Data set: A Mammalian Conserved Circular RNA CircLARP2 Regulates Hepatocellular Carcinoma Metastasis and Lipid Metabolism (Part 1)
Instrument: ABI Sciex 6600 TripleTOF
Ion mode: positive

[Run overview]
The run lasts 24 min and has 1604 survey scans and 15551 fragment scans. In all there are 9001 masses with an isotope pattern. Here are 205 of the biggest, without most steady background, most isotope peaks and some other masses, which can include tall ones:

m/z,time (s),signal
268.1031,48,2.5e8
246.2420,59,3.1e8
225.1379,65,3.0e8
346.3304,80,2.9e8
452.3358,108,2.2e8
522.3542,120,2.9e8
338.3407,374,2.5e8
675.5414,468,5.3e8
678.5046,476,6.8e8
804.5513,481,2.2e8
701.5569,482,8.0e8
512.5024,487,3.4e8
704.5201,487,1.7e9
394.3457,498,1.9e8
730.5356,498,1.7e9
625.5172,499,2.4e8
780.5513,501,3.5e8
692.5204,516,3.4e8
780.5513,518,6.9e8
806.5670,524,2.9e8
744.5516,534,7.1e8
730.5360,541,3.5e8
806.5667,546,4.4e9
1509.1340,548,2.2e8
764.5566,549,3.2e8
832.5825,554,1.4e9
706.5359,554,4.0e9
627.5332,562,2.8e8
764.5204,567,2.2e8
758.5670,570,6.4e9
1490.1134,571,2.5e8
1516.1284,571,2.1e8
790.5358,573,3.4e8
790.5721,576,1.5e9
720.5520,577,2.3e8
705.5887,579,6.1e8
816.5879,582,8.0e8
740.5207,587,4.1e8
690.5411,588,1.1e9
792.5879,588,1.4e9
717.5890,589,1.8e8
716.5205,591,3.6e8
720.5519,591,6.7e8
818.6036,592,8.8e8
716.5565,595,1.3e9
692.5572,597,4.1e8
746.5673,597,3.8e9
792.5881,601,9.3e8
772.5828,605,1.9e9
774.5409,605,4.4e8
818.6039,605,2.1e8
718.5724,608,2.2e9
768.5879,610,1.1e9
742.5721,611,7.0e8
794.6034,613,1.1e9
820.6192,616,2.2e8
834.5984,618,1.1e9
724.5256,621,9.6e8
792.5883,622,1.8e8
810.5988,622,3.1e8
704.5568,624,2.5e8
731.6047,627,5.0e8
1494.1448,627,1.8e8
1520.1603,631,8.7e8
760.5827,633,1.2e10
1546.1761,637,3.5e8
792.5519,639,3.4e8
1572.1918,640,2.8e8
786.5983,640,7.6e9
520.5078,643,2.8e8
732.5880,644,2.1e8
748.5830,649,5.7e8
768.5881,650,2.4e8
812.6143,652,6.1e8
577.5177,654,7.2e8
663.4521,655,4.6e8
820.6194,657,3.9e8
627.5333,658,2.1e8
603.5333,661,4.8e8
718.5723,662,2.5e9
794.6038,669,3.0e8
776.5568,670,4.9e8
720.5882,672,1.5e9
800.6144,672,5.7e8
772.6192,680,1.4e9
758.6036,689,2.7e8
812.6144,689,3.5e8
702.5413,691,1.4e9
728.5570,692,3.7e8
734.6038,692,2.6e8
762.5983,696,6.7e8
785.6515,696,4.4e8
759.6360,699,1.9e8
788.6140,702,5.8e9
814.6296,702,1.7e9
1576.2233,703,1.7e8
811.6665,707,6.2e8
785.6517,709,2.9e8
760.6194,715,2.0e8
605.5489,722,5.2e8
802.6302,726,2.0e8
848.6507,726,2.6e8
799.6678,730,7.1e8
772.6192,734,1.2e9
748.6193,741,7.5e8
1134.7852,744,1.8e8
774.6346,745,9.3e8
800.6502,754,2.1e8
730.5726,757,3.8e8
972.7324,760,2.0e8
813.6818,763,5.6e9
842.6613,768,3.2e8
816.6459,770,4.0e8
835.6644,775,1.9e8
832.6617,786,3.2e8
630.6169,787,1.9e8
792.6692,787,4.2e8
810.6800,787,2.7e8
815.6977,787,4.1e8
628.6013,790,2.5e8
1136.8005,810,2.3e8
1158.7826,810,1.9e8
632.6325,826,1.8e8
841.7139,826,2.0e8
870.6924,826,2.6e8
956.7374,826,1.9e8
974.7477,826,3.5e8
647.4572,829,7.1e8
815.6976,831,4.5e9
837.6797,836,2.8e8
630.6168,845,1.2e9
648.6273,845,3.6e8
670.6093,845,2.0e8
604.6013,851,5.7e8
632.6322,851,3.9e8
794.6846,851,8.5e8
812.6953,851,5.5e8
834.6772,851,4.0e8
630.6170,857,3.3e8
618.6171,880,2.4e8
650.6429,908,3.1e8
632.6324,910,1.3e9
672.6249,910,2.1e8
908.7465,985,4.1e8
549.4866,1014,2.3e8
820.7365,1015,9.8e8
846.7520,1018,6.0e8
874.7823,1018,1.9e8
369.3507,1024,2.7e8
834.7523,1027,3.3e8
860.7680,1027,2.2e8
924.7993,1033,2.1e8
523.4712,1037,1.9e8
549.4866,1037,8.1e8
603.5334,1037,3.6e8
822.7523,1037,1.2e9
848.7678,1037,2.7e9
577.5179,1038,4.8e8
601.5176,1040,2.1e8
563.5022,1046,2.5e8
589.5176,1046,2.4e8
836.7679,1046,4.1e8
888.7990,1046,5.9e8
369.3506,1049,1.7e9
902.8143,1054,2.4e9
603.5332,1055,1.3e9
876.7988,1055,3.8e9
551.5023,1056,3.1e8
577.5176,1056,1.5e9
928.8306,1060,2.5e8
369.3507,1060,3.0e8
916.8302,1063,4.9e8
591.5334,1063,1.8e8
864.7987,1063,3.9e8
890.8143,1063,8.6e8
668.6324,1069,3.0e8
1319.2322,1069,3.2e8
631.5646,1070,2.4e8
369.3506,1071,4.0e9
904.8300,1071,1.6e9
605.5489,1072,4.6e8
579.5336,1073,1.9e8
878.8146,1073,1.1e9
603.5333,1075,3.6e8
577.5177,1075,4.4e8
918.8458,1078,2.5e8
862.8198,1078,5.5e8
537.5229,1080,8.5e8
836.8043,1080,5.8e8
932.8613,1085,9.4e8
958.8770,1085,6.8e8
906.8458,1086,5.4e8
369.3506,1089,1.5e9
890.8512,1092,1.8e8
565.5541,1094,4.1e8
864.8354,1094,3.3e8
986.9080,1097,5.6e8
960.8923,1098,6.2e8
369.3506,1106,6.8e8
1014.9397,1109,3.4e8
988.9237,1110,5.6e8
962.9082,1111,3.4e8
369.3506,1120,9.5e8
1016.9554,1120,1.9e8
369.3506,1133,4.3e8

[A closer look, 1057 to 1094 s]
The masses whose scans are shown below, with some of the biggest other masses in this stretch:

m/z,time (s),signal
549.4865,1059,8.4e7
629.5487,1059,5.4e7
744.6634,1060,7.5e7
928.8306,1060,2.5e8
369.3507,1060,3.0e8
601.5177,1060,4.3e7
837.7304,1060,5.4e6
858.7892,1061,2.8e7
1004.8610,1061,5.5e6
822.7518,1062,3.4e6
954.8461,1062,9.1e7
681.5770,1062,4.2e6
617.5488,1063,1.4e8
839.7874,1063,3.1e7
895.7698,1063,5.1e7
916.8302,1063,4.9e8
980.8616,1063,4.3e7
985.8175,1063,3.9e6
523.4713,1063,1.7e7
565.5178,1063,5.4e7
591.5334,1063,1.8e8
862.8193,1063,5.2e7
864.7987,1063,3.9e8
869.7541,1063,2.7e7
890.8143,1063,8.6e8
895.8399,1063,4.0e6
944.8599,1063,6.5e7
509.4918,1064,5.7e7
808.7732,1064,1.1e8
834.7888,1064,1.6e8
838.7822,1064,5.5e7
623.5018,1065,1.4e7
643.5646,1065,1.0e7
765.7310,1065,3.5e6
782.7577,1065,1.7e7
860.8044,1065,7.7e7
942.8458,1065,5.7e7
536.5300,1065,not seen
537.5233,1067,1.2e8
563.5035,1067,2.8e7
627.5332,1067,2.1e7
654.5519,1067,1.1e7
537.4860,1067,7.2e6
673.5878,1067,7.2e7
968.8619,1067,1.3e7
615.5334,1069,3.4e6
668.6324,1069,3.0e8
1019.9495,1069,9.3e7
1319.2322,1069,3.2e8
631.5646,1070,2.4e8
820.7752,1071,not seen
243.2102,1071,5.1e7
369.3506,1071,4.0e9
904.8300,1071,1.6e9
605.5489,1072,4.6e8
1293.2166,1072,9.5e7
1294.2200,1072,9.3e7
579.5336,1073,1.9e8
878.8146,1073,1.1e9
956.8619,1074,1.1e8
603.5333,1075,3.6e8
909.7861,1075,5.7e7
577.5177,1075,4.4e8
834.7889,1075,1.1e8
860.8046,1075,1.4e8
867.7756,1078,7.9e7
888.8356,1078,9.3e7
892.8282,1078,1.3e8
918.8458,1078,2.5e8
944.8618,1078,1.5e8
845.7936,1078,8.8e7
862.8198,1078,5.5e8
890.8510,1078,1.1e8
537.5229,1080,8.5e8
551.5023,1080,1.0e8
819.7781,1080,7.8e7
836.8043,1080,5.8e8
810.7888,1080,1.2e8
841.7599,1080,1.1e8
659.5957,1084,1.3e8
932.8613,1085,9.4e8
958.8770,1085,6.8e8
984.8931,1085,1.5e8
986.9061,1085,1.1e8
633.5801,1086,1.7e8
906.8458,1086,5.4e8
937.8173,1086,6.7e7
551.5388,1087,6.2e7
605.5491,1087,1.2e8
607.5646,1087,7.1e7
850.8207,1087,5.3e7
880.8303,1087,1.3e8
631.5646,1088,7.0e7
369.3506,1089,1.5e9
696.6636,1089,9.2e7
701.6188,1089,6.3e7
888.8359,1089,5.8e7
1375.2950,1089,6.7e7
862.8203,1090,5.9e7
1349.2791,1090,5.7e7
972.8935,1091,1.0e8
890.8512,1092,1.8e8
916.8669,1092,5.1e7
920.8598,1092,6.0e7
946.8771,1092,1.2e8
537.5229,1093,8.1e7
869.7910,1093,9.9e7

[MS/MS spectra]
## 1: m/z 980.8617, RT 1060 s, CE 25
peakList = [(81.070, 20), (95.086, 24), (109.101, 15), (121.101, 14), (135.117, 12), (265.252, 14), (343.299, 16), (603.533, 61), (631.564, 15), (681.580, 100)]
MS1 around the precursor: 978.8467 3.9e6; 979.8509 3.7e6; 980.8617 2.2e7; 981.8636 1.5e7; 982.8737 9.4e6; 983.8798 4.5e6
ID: [M+NH4]+ of TG 60:6, C63H110O6 (rule-based lipid annotation).
Assigned peaks:
81.070 C6H9+
95.086 C7H11+
109.101 C8H13+
121.101 C9H13+
135.117 C10H15+
265.252 C18H33O+
343.299 C24H39O+
603.533 C39H71O4+
681.580 C45H77O4+

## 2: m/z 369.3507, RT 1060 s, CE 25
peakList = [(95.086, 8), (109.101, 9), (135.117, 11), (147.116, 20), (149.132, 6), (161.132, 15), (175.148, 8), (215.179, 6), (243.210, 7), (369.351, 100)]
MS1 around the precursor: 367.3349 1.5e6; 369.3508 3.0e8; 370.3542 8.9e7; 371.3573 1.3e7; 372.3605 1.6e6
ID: Ion formula C27H45+; adduct and structure open. May be an in-source fragment. Confidence 1.00.
Assigned peaks:
95.086 C7H11+
109.101 C8H13+
135.117 C10H15+
147.116 C11H15+
149.132 C11H17+
161.132 C12H17+
175.148 C13H19+
215.179 C16H23+
243.210 C18H27+
369.351 precursor

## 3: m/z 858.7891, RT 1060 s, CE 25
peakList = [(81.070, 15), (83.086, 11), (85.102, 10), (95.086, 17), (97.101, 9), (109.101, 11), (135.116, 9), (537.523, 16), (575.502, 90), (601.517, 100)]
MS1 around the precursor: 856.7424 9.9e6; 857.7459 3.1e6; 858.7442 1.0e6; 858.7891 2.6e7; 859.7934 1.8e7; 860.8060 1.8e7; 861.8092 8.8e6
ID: Ion formula C55H104NO5+; adduct and structure open. Confidence 0.94. Likely class: Glycerolipids.
Assigned peaks:
81.070 C6H9+
83.086 C6H11+
85.102 C6H13+
95.086 C7H11+
97.101 C7H13+
109.101 C8H13+
135.116 C10H15+
537.523 C35H69O3+
575.502 C37H67O4+

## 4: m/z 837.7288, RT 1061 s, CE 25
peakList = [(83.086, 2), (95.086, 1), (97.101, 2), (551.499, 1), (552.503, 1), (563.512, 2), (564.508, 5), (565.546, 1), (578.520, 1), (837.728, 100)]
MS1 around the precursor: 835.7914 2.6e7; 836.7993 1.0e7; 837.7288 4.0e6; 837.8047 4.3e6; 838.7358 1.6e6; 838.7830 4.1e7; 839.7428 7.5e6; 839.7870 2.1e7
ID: Tentative composition C53H98NaO5+.
Assigned peaks:
83.086 C6H11+
95.086 C7H11+
97.101 C7H13+
837.728 precursor

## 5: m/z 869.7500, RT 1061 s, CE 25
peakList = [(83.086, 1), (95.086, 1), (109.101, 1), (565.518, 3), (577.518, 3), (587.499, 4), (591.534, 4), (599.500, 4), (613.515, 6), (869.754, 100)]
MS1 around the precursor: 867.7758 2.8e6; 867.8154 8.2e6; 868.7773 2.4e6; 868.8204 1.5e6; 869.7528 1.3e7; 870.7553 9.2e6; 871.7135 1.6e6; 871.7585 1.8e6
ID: By mass alone: 109.101 C8H13+, 95.086 C7H11+, 83.086 C6H11+. Formula: undetermined. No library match.

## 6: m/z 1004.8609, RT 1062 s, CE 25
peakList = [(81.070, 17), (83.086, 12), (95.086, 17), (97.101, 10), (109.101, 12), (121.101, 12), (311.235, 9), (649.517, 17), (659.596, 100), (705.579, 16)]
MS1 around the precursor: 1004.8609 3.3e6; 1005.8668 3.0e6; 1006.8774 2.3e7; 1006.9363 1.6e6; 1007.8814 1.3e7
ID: Ion C65H114NO6+, likely [M+NH4]+ of C65H110O6; structure open. Confidence 0.98.
Assigned peaks:
81.070 C6H9+
83.086 C6H11+
95.086 C7H11+
97.101 C7H13+
109.101 C8H13+
121.101 C9H13+
659.596 C43H79O4+

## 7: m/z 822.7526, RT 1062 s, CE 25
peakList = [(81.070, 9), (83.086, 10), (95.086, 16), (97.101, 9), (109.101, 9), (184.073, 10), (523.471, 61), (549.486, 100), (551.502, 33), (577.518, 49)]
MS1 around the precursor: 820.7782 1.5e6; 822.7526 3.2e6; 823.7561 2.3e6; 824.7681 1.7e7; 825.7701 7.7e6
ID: [M+NH4]+ of TG 48:1, C51H96O6 (rule-based lipid annotation). Only the total of carbons and double bonds is known.
Assigned peaks:
81.070 C6H9+
83.086 C6H11+
95.086 C7H11+
97.101 C7H13+
109.101 C8H13+
523.471 C33H63O4+
549.486 C35H65O4+
577.518 C37H69O4+

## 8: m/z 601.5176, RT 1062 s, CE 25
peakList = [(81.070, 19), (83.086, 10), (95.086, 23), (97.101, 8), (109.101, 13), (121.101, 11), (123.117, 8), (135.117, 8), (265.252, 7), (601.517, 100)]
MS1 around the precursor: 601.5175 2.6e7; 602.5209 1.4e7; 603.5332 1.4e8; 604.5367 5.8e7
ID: Ion formula C39H69O4+; adduct and structure open. Confidence 1.00. Likely class: Glycerolipids.
Assigned peaks:
81.070 C6H9+
83.086 C6H11+
95.086 C7H11+
97.101 C7H13+
109.101 C8H13+
121.101 C9H13+
123.117 C9H15+
135.117 C10H15+
265.252 C18H33O+
601.517 precursor

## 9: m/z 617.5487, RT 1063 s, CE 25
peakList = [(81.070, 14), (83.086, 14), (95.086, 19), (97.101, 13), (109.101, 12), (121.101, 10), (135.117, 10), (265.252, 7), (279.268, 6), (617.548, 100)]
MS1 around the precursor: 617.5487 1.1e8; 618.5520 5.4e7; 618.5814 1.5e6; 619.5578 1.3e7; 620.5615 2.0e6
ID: Ion formula C40H73O4+; adduct and structure open. Confidence 0.99.
Assigned peaks:
81.070 C6H9+
83.086 C6H11+
95.086 C7H11+
97.101 C7H13+
109.101 C8H13+
121.101 C9H13+
135.117 C10H15+
265.252 C18H33O+
279.268 C19H35O+
617.548 precursor

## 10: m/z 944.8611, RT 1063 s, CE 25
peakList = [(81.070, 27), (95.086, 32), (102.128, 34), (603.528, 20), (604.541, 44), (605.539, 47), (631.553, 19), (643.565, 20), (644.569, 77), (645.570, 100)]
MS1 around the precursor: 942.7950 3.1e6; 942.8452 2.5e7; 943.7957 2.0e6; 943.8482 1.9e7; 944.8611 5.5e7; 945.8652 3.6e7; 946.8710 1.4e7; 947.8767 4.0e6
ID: Ion formula C60H114NO6+; adduct and structure open. Confidence 0.98.
Assigned peaks:
81.070 C6H9+
95.086 C7H11+
604.541 C39H72O4+•
605.539 C38H71NO4+•
631.553 C40H73NO4+•
643.565 C42H75O4+
645.570 C41H75NO4+•

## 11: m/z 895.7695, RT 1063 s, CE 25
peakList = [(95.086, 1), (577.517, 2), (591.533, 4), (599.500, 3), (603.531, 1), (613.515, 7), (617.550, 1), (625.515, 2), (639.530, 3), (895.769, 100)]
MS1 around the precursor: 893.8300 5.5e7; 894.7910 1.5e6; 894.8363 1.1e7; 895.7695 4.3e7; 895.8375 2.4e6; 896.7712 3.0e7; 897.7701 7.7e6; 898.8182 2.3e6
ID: Ion C56H104NaO6+, likely [M+Na]+ of C56H104O6; structure open. Confidence 0.95.
Assigned peaks:
95.086 C7H11+
577.517 C35H70NaO4+
591.533 C36H72NaO4+
599.500 C37H68NaO4+
603.531 C37H72NaO4+
613.515 C38H70NaO4+
625.515 C39H70NaO4+
895.769 precursor

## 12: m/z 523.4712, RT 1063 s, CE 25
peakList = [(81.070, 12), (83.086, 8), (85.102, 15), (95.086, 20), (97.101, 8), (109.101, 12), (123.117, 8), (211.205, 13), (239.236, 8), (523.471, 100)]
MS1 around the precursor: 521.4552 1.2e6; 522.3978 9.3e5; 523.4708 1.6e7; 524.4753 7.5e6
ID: Tentative composition C33H63O4+. Confidence 0.66.
Assigned peaks:
81.070 C6H9+
83.086 C6H11+
85.102 C6H13+
95.086 C7H11+
97.101 C7H13+
109.101 C8H13+
123.117 C9H15+
211.205 C14H27O+
239.236 C16H31O+
523.471 precursor

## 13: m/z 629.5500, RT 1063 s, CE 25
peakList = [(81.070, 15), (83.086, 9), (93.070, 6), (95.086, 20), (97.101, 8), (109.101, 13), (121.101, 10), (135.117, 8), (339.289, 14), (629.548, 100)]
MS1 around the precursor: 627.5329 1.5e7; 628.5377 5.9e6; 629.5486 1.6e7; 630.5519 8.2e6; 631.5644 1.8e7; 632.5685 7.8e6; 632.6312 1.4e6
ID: Tentative composition C41H73O4+.
Assigned peaks:
81.070 C6H9+
83.086 C6H11+
93.070 C7H9+
95.086 C7H11+
97.101 C7H13+
109.101 C8H13+
121.101 C9H13+
135.117 C10H15+
339.289 C21H39O3+
629.548 precursor

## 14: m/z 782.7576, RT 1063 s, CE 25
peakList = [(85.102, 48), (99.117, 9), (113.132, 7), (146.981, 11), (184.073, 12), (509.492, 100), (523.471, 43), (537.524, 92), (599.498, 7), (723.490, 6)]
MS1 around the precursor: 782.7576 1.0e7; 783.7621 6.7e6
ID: Lipid TG O-46:0 (C49H96O5, [M+NH4]+), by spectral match.
Assigned peaks:
85.102 C6H13+
99.117 C7H15+
113.132 C8H17+
509.492 C33H65O3+
537.524 C35H69O3+

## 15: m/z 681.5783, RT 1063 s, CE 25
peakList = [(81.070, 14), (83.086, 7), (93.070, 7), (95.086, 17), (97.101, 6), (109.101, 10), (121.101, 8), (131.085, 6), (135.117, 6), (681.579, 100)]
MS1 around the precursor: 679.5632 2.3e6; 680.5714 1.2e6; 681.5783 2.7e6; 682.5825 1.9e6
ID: Ion C45H77O4+, likely [M+H-H2O]+ of C45H78O5; structure open. Confidence 0.91.
Assigned peaks:
81.070 C6H9+
83.086 C6H11+
93.070 C7H9+
95.086 C7H11+
97.101 C7H13+
109.101 C8H13+
121.101 C9H13+
131.085 C10H11+
135.117 C10H15+
681.579 precursor

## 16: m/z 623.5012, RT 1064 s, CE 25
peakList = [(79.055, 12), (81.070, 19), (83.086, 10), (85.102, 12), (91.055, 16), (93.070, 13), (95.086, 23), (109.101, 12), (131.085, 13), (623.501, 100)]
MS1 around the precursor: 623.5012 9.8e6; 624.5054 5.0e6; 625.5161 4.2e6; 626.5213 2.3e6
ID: Ion C41H67O4+, likely [M+H-H2O]+ of C41H68O5; structure open. Confidence 0.94.
Assigned peaks:
79.055 C6H7+
81.070 C6H9+
83.086 C6H11+
85.102 C6H13+
91.055 C7H7+
93.070 C7H9+
95.086 C7H11+
109.101 C8H13+
131.085 C10H11+
623.501 precursor

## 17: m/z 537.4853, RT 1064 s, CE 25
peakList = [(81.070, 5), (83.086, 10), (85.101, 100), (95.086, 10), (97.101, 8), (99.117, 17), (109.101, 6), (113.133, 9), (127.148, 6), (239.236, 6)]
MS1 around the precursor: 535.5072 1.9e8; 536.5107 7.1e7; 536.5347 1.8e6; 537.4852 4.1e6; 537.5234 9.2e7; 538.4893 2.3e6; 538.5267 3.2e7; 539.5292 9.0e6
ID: Ion formula C34H65O4+; adduct and structure open. Confidence 0.98.
Assigned peaks:
81.070 C6H9+
83.086 C6H11+
85.101 C6H13+
95.086 C7H11+
97.101 C7H13+
99.117 C7H15+
109.101 C8H13+
113.133 C8H17+
127.148 C9H19+

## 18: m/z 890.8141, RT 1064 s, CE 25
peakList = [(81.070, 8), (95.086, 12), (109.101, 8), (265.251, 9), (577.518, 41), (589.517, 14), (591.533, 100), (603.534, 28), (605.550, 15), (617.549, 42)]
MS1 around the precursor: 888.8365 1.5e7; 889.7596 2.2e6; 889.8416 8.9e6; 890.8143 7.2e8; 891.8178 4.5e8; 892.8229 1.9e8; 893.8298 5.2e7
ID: Appears at about the same time as scan 11, and the two masses fit one molecule, C56H104O6, as [M+Na]+ there and [M+NH4]+ here. Level 3: TG 53:2 | C56H104O6 | [M+NH4]+. Sum composition; the individual chains are not resolved.
Assigned peaks:
81.070 C6H9+
95.086 C7H11+
109.101 C8H13+
577.518 C37H69O4+
591.533 C38H71O4+
603.534 C39H71O4+
605.550 C39H73O4+
617.549 C40H73O4+

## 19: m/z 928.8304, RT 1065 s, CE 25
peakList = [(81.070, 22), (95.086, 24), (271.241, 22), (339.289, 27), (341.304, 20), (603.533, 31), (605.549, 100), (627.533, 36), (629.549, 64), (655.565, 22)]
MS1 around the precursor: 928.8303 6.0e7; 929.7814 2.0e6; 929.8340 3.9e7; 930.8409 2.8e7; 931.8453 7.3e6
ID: Level 3: TG 56:4 | C59H106O6 | [M+NH4]+. Sum composition; the individual chains are not resolved.
Assigned peaks:
81.070 C6H9+
95.086 C7H11+
271.241 C20H31+
339.289 C21H39O3+
341.304 C21H41O3+
629.549 C41H73O4+
655.565 C43H75O4+

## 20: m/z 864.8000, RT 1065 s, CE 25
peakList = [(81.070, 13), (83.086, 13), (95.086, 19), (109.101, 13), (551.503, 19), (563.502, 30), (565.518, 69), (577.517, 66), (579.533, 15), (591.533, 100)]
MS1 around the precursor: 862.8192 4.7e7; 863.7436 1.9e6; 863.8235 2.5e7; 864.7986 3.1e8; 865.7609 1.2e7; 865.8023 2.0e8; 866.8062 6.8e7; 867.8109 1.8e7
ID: Lipid: TG 51:1 (C54H102O6, [M+NH4]+). Sum composition; the individual chains are not resolved.
Assigned peaks:
81.070 C6H9+
83.086 C6H11+
95.086 C7H11+
109.101 C8H13+
551.503 C35H67O4+
563.502 C36H67O4+
579.533 C37H71O4+

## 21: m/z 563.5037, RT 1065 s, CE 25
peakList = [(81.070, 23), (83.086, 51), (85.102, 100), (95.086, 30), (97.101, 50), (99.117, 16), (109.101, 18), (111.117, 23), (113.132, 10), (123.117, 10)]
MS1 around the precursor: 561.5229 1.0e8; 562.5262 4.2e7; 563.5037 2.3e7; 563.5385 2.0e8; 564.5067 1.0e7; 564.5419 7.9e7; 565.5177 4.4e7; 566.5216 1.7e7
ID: Ion C36H67O4+, likely [M+H-H2O]+ of C36H68O5; structure open. Confidence 0.91.
Assigned peaks:
81.070 C6H9+
83.086 C6H11+
85.102 C6H13+
95.086 C7H11+
97.101 C7H13+
99.117 C7H15+
109.101 C8H13+
111.117 C8H15+
113.132 C8H17+
123.117 C9H15+

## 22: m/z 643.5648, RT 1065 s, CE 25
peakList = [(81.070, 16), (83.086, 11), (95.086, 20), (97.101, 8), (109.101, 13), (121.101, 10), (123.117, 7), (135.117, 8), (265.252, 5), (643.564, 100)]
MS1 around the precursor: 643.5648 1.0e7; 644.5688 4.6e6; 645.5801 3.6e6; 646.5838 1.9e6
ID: Comes out with scan 10, whose fragments include this mass, so it may be a piece broken off in the ion source. Going by this scan only: Ion formula C42H75O4+; adduct and structure open. Confidence 0.96.
Assigned peaks:
81.070 C6H9+
83.086 C6H11+
95.086 C7H11+
97.101 C7H13+
109.101 C8H13+
121.101 C9H13+
123.117 C9H15+
135.117 C10H15+
265.252 C18H33O+
643.564 precursor

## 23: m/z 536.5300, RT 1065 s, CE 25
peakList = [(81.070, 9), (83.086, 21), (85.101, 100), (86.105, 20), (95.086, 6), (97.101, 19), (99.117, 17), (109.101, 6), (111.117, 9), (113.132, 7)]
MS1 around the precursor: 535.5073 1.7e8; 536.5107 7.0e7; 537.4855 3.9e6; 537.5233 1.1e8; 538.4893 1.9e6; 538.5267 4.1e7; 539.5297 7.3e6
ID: By mass alone: 113.132 C8H17+, 111.117 C8H15+, 109.101 C8H13+, 99.117 C7H15+, 97.101 C7H13+, 95.086 C7H11+, 85.101 C6H13+, 83.086 C6H11+, 81.070 C6H9+. Formula: undetermined. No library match.

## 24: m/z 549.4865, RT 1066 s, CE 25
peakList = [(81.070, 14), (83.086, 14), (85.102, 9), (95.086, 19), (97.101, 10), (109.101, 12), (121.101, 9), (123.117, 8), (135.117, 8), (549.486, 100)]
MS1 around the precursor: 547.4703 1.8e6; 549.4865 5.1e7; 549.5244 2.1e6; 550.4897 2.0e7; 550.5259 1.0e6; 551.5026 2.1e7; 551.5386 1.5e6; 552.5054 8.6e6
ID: Ion formula C35H65O4+; adduct and structure open. Confidence 1.00.
Assigned peaks:
81.070 C6H9+
83.086 C6H11+
85.102 C6H13+
95.086 C7H11+
97.101 C7H13+
109.101 C8H13+
121.101 C9H13+
123.117 C9H15+
135.117 C10H15+
549.486 precursor

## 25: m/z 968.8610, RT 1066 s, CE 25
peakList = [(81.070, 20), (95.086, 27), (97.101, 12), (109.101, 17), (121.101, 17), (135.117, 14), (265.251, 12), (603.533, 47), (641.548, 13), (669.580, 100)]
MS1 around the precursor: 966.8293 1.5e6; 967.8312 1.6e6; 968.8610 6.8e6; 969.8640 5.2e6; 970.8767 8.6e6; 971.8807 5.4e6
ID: Tentative composition C62H114NO6+.
Assigned peaks:
81.070 C6H9+
95.086 C7H11+
97.101 C7H13+
109.101 C8H13+
121.101 C9H13+
135.117 C10H15+
603.533 C39H71O4+
669.580 C44H77O4+

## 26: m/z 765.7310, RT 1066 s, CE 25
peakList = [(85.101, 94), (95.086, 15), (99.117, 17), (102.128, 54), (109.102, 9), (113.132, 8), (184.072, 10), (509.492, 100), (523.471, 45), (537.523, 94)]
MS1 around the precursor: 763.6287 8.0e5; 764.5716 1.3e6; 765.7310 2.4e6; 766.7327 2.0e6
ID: Elutes with scan 14, and the two masses fit one molecule, C49H96O5, as [M+NH4]+ there and [M+H]+ here. So this ion is probably C49H97O5+.
Assigned peaks:
85.101 C6H13+
95.086 C7H11+
99.117 C7H15+
109.102 C8H13+
113.132 C8H17+
509.492 C33H65O3+
523.471 C33H63O4+
537.523 C35H69O3+

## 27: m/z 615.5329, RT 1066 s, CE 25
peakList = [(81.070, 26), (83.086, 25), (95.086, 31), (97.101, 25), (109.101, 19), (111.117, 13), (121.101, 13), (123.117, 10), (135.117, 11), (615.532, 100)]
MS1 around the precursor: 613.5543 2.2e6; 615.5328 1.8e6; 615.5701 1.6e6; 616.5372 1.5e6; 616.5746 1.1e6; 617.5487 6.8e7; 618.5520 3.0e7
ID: Ion C40H71O4+, likely [M+H-H2O]+ of C40H72O5; structure open. Confidence 0.92. Likely class: Glycerolipids.
Assigned peaks:
81.070 C6H9+
83.086 C6H11+
95.086 C7H11+
97.101 C7H13+
109.101 C8H13+
111.117 C8H15+
121.101 C9H13+
123.117 C9H15+
135.117 C10H15+
615.532 precursor

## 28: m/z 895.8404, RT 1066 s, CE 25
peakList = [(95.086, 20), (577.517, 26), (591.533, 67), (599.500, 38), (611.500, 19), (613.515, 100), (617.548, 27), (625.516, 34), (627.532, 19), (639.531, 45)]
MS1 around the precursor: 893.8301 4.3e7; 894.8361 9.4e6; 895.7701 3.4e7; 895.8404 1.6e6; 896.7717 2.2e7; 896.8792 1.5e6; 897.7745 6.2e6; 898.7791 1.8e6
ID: By mass alone: 95.086 C7H11+. Formula: undetermined. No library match. The spectrum may be mixed.

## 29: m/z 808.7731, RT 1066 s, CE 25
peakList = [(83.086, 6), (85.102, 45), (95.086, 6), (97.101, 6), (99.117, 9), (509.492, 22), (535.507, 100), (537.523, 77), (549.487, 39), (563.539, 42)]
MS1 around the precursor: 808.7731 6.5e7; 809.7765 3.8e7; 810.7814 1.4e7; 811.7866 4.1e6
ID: Ion C51H102NO5+, likely [M+NH4]+ of C51H98O5; structure open. Confidence 0.95. Likely class: Glycerolipids.
Assigned peaks:
83.086 C6H11+
85.102 C6H13+
95.086 C7H11+
97.101 C7H13+
99.117 C7H15+
509.492 C33H65O3+
535.507 C35H67O3+
537.523 C35H69O3+
563.539 C37H71O3+

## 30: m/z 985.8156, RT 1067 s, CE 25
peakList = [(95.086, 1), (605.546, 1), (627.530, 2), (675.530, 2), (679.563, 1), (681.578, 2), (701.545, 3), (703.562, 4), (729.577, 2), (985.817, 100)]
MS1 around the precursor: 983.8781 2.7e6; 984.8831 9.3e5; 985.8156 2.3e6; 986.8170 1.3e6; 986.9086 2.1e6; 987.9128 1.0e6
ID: Appears at about the same time as scan 1, and the two masses fit one molecule, C63H110O6, as [M+NH4]+ there and [M+Na]+ here. The ion is then C63H110NaO6+.
Assigned peaks:
95.086 C7H11+
679.563 C43H76NaO4+
681.578 C43H78NaO4+
703.562 C45H76NaO4+
985.817 precursor

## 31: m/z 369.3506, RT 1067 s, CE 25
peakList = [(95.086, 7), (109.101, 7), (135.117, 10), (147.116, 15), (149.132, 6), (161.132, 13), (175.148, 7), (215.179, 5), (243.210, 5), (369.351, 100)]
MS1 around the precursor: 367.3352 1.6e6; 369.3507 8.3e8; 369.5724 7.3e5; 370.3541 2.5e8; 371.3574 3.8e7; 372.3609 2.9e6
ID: Ion formula C27H45+; adduct and structure open. Confidence 1.00. Likely class: Steroids and steroid derivatives. May be an in-source fragment.
Assigned peaks:
95.086 C7H11+
109.101 C8H13+
135.117 C10H15+
147.116 C11H15+
149.132 C11H17+
161.132 C12H17+
175.148 C13H19+
215.179 C16H23+
243.210 C18H27+
369.351 precursor

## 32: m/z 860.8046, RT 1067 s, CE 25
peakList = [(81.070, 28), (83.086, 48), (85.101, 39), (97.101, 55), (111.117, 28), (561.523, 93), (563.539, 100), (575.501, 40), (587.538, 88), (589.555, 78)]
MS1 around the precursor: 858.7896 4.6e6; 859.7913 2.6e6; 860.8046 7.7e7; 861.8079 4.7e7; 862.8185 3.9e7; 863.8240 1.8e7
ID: Tentative composition C55H106NO5+.
Assigned peaks:
81.070 C6H9+
83.086 C6H11+
85.101 C6H13+
97.101 C7H13+
111.117 C8H15+
561.523 C37H69O3+
563.539 C37H71O3+
589.555 C39H73O3+

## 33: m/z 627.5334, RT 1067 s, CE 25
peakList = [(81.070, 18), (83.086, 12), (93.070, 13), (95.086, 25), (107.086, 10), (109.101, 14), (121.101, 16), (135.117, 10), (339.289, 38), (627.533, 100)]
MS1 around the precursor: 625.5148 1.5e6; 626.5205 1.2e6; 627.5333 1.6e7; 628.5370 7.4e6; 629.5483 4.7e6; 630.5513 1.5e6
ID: Ion formula C41H71O4+; adduct and structure open. Confidence 0.98.
Assigned peaks:
81.070 C6H9+
83.086 C6H11+
93.070 C7H9+
95.086 C7H11+
107.086 C8H11+
109.101 C8H13+
121.101 C9H13+
135.117 C10H15+
339.289 C21H39O3+
627.533 precursor

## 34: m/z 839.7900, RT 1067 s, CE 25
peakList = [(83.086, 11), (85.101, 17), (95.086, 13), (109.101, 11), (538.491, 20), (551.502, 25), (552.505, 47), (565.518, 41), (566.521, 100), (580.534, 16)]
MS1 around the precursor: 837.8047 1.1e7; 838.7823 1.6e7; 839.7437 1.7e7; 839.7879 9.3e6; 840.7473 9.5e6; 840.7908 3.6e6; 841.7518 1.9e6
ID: Ion formula C52H104NO6+; adduct and structure open. What was isolated is the M+1 isotope of that ion. The spectrum may be mixed.

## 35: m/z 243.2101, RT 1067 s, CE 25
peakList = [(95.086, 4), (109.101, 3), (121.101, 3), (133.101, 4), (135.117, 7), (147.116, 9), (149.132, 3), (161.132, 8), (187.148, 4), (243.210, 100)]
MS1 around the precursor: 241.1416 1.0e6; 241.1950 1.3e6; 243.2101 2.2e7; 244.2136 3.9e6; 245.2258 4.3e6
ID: Appears at about the same time as scan 31, whose fragments include this mass, so it may be a piece formed before the scan. Going by this scan only: Ion formula C18H27+; adduct and structure open. Confidence 1.00.
Assigned peaks:
95.086 C7H11+
109.101 C8H13+
121.101 C9H13+
133.101 C10H13+
135.117 C10H15+
147.116 C11H15+
149.132 C11H17+
161.132 C12H17+
187.148 C14H19+
243.210 precursor

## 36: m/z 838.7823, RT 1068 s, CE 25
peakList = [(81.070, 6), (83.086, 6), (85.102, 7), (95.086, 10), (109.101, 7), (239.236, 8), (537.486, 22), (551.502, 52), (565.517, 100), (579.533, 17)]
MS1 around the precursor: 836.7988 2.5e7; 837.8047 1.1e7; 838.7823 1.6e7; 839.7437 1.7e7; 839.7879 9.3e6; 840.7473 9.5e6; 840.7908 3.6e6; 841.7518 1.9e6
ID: Level 3: TG 49:0 | C52H100O6 | [M+NH4]+. Sum composition; the individual chains are not resolved.
Assigned peaks:
81.070 C6H9+
83.086 C6H11+
85.102 C6H13+
95.086 C7H11+
109.101 C8H13+
551.502 C35H67O4+

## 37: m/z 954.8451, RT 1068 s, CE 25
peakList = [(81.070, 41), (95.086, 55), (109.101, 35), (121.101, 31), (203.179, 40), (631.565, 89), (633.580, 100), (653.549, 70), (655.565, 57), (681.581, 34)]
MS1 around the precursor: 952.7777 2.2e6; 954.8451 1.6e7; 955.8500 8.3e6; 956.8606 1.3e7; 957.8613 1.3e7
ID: Ion formula C61H112NO6+; adduct and structure open. Confidence 0.99.
Assigned peaks:
81.070 C6H9+
95.086 C7H11+
109.101 C8H13+
121.101 C9H13+
203.179 C15H23+
631.565 C41H75O4+
633.580 C41H77O4+
655.565 C43H75O4+
681.581 C45H77O4+

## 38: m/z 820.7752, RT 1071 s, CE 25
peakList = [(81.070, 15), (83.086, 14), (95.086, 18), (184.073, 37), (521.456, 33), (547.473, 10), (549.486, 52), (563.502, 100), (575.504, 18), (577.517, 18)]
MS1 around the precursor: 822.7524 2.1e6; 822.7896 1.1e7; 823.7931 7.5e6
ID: By mass alone: 95.086 C7H11+, 83.086 C6H11+, 81.070 C6H9+. Formula: undetermined. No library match.

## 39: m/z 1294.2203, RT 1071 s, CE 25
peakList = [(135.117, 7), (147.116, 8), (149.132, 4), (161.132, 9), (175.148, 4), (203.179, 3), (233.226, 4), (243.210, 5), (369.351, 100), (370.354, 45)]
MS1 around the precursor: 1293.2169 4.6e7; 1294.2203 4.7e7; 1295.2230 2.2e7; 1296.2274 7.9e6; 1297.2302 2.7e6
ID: By mass alone: 161.132 C12H17+, 147.116 C11H15+, 135.117 C10H15+. Formula: undetermined. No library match.

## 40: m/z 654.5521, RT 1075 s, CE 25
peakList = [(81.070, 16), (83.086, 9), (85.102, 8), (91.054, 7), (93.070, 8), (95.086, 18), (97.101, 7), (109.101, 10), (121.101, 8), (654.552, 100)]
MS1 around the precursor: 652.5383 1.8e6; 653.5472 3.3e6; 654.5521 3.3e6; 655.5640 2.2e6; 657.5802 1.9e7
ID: Tentative composition C43H73O4+. What was isolated is the M+1 isotope of that ion. Confidence 0.86.

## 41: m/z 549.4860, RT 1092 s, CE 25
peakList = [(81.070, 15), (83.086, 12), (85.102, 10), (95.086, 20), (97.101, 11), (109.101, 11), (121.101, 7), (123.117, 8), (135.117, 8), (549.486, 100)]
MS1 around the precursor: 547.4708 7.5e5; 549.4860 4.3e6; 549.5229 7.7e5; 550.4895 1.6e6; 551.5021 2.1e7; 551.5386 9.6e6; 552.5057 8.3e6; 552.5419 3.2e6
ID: Ion formula C35H65O4+; adduct and structure open. Confidence 1.00. Likely class: Glycerolipids.
Assigned peaks:
81.070 C6H9+
83.086 C6H11+
85.102 C6H13+
95.086 C7H11+
97.101 C7H13+
109.101 C8H13+
121.101 C9H13+
123.117 C9H15+
135.117 C10H15+
549.486 precursor

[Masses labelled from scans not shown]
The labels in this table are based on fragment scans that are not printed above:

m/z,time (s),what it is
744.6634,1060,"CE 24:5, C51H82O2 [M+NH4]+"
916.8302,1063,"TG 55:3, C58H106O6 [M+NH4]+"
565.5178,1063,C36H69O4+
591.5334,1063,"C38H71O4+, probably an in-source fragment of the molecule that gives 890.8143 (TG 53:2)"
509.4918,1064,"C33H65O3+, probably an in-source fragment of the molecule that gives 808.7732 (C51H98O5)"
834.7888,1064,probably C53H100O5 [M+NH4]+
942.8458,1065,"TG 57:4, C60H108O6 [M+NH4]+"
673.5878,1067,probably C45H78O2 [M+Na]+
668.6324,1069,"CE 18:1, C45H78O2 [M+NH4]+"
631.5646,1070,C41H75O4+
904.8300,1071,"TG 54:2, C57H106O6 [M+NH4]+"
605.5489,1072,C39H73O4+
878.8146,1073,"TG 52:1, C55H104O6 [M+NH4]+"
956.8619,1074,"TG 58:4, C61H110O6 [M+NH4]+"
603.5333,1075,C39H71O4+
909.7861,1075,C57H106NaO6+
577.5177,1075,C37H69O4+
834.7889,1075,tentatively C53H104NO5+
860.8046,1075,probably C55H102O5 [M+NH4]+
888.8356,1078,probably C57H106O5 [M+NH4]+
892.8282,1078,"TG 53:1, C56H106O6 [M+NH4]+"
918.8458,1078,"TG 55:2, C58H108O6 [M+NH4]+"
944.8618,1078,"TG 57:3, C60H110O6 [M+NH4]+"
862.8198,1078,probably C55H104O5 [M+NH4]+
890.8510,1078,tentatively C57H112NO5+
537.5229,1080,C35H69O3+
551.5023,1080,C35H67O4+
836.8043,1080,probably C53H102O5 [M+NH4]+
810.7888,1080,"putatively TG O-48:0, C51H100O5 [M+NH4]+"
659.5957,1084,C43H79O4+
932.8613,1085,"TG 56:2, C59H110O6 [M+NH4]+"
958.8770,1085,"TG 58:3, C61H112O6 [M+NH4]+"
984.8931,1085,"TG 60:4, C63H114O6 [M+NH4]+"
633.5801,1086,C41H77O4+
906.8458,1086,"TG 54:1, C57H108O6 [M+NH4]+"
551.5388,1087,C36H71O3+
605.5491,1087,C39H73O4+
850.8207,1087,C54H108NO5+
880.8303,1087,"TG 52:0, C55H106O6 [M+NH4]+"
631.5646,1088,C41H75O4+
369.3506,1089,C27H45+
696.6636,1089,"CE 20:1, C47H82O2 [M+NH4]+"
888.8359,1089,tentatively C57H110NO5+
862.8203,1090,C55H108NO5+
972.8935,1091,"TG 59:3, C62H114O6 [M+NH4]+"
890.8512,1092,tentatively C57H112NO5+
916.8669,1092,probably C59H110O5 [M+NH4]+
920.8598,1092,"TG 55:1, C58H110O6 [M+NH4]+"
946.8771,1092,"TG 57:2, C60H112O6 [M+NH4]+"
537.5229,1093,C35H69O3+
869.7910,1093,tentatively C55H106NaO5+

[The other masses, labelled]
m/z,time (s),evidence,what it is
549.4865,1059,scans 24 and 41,C35H65O4+
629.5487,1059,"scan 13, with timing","C41H73O4+, probably an in-source fragment of the molecule that gives 928.8306 (TG 56:4)"
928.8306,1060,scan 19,"TG 56:4, C59H106O6 [M+NH4]+"
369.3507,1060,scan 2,C27H45+
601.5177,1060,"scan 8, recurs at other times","C39H69O4+ (perhaps background, or a peak's tail)"
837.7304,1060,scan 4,tentatively C53H98NaO5+
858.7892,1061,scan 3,C55H104NO5+
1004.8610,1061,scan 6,probably C65H110O6 [M+NH4]+
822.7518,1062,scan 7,"TG 48:1, C51H96O6 [M+NH4]+"
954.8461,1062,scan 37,C61H112NO6+
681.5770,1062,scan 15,probably C45H78O5 [M+H-H2O]+
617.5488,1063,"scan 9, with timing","C40H73O4+, probably an in-source fragment of the molecule that gives 890.8143 (TG 53:2)"
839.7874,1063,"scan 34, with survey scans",probably an isotope peak of 838.7822
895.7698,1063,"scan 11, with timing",probably [M+Na]+ of the molecule that gives 890.8143 (TG 53:2)
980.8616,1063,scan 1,"TG 60:6, C63H110O6 [M+NH4]+"
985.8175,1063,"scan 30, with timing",probably [M+Na]+ of the molecule that gives 980.8616 (TG 60:6)
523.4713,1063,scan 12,tentatively C33H63O4+
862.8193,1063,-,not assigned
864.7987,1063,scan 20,"TG 51:1, C54H102O6 [M+NH4]+"
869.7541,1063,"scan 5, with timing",probably [M+Na]+ of the molecule that gives 864.7987 (TG 51:1)
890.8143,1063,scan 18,"TG 53:2, C56H104O6 [M+NH4]+"
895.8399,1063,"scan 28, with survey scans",probably an isotope peak of 890.8143
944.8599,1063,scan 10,C60H114NO6+
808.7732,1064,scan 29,probably C51H98O5 [M+NH4]+
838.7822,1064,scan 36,"TG 49:0, C52H100O6 [M+NH4]+"
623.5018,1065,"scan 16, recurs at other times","probably C41H68O5 [M+H-H2O]+ (perhaps background, or a peak's tail)"
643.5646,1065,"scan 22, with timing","C42H75O4+, probably an in-source fragment of the molecule that gives 944.8599 (C60H114NO6+)"
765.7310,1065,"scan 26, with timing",probably [M+H]+ of the molecule that gives 782.7577 (putatively TG O-46:0)
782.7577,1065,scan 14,"putatively TG O-46:0, C49H96O5 [M+NH4]+"
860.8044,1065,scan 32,tentatively C55H106NO5+
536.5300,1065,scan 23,not assigned
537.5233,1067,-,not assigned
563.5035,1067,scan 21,probably C36H68O5 [M+H-H2O]+
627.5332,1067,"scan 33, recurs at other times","C41H71O4+ (perhaps background, or a peak's tail)"
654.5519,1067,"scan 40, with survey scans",probably an isotope peak of 653.5486
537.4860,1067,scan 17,C34H65O4+
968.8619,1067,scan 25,tentatively C62H114NO6+
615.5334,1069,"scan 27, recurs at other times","probably C40H72O5 [M+H-H2O]+ (perhaps background, or a peak's tail)"
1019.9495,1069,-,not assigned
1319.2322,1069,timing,probably [2M+NH4]+ of the molecule that gives 668.6324 (CE 18:1)
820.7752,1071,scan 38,not assigned
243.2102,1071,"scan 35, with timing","C18H27+, probably an in-source fragment of the molecule that gives 369.3506 (C27H45+)"
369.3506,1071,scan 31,C27H45+
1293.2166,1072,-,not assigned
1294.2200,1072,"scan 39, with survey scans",probably an isotope peak of 1293.2166
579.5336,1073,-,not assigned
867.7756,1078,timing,probably [M+Na]+ of the molecule that gives 862.8198 (C55H104O5)
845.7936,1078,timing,probably [M+H]+ of the molecule that gives 862.8198 (C55H104O5)
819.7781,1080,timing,probably [M+H]+ of the molecule that gives 836.8043 (C53H102O5)
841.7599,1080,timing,probably [M+Na]+ of the molecule that gives 836.8043 (C53H102O5)
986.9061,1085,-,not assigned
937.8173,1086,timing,probably [M+Na]+ of the molecule that gives 932.8613 (TG 56:2)
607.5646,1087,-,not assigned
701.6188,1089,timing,probably [M+Na]+ of the molecule that gives 696.6636 (CE 20:1)
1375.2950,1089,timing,probably [2M+NH4]+ of the molecule that gives 696.6636 (CE 20:1)
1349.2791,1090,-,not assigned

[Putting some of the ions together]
- At 1060 s, 2 masses probably come from one molecule, TG 56:4 (C59H106O6): 928.8306 [M+NH4]+ and 629.5487 fragment.
- At 1063 s, 2 masses probably come from one molecule, TG 60:6 (C63H110O6): 980.8616 [M+NH4]+ and 985.8175 [M+Na]+.
- At 1063 s, 4 masses probably come from one molecule, TG 53:2 (C56H104O6): 890.8143 [M+NH4]+, 895.7698 [M+Na]+, 591.5334 fragment and 617.5488 fragment.
- At 1063 s, 2 masses probably come from one molecule, TG 51:1 (C54H102O6): 864.7987 [M+NH4]+ and 869.7541 [M+Na]+.
- At 1064 s, 2 masses probably come from one molecule, C51H98O5: 808.7732 [M+NH4]+ and 509.4918 fragment.
- At 1065 s, 2 masses probably come from one molecule, putatively TG O-46:0 (C49H96O5): 782.7577 [M+NH4]+ and 765.7310 [M+H]+.
- At 1069 s, 2 masses probably come from one molecule, CE 18:1 (C45H78O2): 668.6324 [M+NH4]+ and 1319.2322 [2M+NH4]+.
- At 1078 s, 3 masses probably come from one molecule, C55H104O5: 862.8198 [M+NH4]+, 845.7936 [M+H]+ and 867.7756 [M+Na]+.
- At 1080 s, 3 masses probably come from one molecule, C53H102O5: 836.8043 [M+NH4]+, 819.7781 [M+H]+ and 841.7599 [M+Na]+.
- At 1085 s, 2 masses probably come from one molecule, TG 56:2 (C59H110O6): 932.8613 [M+NH4]+ and 937.8173 [M+Na]+.
- At 1089 s, 3 masses probably come from one molecule, CE 20:1 (C47H82O2): 696.6636 [M+NH4]+, 701.6188 [M+Na]+ and 1375.2950 [2M+NH4]+.